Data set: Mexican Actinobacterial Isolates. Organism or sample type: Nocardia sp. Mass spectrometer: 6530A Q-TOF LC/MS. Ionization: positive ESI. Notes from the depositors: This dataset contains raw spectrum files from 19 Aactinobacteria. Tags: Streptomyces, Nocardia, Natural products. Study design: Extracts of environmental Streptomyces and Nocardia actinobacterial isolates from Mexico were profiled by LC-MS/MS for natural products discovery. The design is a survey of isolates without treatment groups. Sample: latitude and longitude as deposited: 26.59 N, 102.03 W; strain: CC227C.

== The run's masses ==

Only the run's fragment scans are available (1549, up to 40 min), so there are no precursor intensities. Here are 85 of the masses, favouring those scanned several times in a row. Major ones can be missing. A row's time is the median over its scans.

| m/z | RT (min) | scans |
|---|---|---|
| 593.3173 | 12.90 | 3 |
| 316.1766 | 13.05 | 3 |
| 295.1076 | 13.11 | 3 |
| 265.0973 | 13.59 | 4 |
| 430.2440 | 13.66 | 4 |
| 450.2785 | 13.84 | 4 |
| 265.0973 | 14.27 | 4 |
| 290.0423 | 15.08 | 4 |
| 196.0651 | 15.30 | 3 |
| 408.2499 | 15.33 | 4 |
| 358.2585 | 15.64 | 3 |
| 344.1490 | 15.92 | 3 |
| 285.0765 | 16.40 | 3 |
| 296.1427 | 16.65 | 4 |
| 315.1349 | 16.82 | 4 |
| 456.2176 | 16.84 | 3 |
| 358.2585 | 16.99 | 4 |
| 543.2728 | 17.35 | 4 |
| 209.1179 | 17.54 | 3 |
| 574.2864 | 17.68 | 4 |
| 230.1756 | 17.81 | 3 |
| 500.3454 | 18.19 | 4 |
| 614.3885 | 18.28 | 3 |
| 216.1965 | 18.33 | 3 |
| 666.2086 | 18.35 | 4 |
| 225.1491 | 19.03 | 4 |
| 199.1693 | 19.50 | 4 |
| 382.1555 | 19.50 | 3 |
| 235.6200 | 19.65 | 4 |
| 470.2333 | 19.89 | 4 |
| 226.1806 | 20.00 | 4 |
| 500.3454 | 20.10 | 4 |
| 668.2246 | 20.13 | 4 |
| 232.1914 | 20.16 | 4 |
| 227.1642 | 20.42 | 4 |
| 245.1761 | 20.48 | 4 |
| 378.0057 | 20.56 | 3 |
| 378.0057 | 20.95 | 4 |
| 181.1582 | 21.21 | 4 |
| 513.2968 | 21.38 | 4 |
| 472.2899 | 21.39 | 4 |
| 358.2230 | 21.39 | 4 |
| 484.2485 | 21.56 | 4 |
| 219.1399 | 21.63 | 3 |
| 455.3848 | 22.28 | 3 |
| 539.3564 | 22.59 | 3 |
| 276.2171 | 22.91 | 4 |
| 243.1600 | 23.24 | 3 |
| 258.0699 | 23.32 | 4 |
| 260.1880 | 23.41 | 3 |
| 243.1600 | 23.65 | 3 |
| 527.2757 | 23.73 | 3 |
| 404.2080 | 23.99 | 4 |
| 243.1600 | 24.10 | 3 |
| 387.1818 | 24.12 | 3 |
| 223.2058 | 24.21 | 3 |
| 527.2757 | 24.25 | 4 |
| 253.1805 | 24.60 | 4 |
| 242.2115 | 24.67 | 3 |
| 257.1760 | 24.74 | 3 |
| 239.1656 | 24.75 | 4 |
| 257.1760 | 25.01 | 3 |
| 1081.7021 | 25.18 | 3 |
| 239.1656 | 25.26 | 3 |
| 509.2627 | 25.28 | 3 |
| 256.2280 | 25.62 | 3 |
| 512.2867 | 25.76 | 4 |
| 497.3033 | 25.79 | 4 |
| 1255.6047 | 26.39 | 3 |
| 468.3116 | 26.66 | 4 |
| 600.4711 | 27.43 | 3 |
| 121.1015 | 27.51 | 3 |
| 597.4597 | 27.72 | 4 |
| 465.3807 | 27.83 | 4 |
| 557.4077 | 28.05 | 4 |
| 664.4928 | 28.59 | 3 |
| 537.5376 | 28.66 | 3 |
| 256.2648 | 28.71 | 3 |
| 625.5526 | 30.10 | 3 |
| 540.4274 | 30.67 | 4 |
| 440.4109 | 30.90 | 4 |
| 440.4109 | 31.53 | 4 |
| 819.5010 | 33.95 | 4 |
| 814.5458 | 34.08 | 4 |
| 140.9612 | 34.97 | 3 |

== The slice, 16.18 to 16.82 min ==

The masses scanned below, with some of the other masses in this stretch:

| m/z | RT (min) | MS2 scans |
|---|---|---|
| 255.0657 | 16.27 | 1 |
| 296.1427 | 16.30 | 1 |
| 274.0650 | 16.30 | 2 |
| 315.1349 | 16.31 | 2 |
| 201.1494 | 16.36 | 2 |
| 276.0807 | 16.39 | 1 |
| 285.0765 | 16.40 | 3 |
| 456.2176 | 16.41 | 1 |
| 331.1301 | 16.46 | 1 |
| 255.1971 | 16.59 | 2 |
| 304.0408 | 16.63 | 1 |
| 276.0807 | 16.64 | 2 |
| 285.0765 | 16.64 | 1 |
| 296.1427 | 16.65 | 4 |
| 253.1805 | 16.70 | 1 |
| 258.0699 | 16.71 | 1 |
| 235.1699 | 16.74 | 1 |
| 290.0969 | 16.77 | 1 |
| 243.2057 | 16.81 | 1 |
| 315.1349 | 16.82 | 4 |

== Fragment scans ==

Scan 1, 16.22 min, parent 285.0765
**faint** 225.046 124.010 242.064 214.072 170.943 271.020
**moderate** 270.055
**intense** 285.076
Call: Best ion formula, uncertain: C16H13O5+.

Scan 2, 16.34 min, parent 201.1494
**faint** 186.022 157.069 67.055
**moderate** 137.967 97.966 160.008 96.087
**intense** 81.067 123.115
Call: Ion C11H21O3+, likely [M+H]+ of C11H20O3; structure open. Much of the strong signal is not assigned to this ion.

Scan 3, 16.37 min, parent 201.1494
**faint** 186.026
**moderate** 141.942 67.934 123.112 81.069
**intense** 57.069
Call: Best ion formula, uncertain: C11H21O3+. A better scan would help confirm this.
Peak assignments:
- 57.069 = C4H9+
- 81.069 = C6H9+

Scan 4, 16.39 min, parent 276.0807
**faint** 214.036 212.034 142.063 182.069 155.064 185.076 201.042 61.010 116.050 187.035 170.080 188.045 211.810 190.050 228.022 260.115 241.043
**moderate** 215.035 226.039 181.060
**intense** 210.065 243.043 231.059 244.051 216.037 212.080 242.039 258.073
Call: Formula C13H13N3O2S, ion [M+H]+. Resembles Collismycin A (COc1cc(-c2ccccn2)nc(C=NO)c1SC) but not peak for peak; possibly an isomer. (Organoheterocyclic compounds / Pyridines and derivatives).
Peak assignments:
- 210.065 = C12H8N3O+
- 212.080 = C12H10N3O+ loss of CH4OS
- 231.059 = C12H11N2OS+ loss of CH3NO
- 242.039 = C12H8N3OS+
- 244.051 = C12H10N3OS+ loss of CH4O

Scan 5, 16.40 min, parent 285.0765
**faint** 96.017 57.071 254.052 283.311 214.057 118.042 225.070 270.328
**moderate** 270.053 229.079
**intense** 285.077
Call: Ion C16H13O5+, likely [M+H]+ of C16H12O5; structure open.

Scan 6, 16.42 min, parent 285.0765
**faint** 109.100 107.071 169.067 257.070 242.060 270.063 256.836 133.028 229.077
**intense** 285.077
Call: Best ion formula, uncertain: C16H13O5+. A better scan would help confirm this.

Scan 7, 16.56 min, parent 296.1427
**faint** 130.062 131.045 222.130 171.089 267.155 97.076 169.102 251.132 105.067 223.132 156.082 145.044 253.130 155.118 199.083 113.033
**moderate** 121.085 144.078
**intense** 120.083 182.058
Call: Tentative formulas, best first: C14H22N3O2S+, score 0.11. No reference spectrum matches.

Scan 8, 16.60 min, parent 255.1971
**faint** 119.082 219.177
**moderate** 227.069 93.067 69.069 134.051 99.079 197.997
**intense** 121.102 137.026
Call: By mass alone: 121.102 C9H13+, 69.069 C5H9+. No formula scored well. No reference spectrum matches.

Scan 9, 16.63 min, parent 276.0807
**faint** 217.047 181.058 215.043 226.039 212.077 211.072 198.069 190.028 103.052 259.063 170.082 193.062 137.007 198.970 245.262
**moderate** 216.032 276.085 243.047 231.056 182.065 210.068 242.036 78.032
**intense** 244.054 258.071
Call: Tentative: Collismycin A (C13H13N3O2S, [M+H]+), COc1cc(-c2ccccn2)nc(C=NO)c1SC, or a close isomer. Class: Pyridines and derivatives.
Peak assignments:
- 231.056 = C12H11N2OS+ loss of CH3NO
- 242.036 = C12H8N3OS+
- 244.054 = C12H10N3OS+ loss of CH4O
- 258.071 = C13H12N3OS+ loss of H2O

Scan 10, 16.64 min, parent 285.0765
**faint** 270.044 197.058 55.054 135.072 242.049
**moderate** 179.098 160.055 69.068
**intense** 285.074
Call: Best ion formula, uncertain: C16H13O5+.

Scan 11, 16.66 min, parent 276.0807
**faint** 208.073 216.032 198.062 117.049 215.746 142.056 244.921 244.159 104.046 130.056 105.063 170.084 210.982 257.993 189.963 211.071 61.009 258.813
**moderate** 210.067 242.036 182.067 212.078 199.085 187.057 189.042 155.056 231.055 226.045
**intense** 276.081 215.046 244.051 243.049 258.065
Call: Best ion formula, uncertain: C13H14N3O2S+. Much of the strong signal is not assigned to this ion.

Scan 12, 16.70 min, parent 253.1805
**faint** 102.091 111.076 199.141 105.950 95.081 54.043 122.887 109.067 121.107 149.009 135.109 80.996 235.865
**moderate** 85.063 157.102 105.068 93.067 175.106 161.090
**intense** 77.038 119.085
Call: Ion C15H25O3+, likely [M+H]+ of C15H24O3; structure open.
Peak assignments:
- 77.038 = C6H5+
- 80.996 = C4HO2+
- 85.063 = C5H9O+
- 105.068 = C8H9+
- 119.085 = C9H11+
- 157.102 = C12H13+
Possible structures for C15H24O3 [M+H]+ (probability):
- 3,7-dimethyl-8-(oxan-2-yloxy)octa-2,6-dienal, CC(=CC=O)CCC=C(C)COC1CCCCO1, p=0.05
- CC(=O)OCC12CC=C(C)C(C1)C(C(C)C)OC2, p=0.03
- Sulcatine G, CC1(C)CC2C(C1)C1(C)CCC1(C(=O)CO)C2O, p=0.03
- none of these, p=0.89

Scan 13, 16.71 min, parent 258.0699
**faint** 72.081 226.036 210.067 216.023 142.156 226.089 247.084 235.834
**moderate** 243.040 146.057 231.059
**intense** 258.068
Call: The ion is C13H12N3OS+. This ion alone may not settle the call.

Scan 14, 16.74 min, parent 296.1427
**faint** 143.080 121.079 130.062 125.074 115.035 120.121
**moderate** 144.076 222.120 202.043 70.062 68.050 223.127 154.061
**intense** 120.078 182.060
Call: By mass alone: 68.050 C4H6N+. Tentative formulas, best first: C14H22N3O2S+, score 0.21. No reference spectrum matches.

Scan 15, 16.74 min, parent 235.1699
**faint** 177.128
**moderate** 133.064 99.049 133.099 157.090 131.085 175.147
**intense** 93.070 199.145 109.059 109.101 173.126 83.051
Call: Best ion formula, uncertain: C15H23O2+. Much of the strong signal is not assigned to this ion.

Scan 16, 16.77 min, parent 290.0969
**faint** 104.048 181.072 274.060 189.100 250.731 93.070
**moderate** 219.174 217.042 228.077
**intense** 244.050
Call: Tentative formulas, best first: C16H17ClNO2+, score 0.12. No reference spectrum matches.

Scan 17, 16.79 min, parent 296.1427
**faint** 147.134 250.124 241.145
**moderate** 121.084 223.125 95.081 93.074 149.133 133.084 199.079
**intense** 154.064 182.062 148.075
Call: By mass alone: 149.133 C11H17+, 121.084 C5H13O3+. Tentative formulas, best first: C14H22N3O2S+, score 0.38. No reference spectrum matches.

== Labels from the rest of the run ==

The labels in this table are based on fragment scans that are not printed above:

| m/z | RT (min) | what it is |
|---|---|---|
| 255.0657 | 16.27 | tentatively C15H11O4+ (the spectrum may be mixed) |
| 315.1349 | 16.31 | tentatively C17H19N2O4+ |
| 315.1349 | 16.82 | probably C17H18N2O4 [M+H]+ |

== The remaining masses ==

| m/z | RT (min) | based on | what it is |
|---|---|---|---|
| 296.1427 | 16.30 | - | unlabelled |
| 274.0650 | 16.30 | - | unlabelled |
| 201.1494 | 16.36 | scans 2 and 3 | probably C11H20O3 [M+H]+ (the spectrum may be mixed) |
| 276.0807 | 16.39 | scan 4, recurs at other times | tentatively Collismycin A or an isomer, C13H13N3O2S [M+H]+ (perhaps background, or a peak's tail) |
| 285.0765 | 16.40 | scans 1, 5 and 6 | probably C16H12O5 [M+H]+ |
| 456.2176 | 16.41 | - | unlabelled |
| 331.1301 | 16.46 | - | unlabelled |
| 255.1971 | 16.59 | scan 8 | unlabelled |
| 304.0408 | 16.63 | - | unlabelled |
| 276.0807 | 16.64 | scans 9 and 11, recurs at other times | tentatively Collismycin A or an isomer, C13H13N3O2S [M+H]+ (perhaps background, or a peak's tail) |
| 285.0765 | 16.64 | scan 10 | tentatively C16H13O5+ |
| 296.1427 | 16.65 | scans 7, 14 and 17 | unlabelled |
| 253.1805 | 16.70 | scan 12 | probably C15H24O3 [M+H]+ |
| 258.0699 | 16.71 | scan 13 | probably C13H12N3OS+ |
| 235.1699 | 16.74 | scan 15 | tentatively C15H23O2+ (the spectrum may be mixed) |
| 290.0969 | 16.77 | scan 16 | unlabelled |
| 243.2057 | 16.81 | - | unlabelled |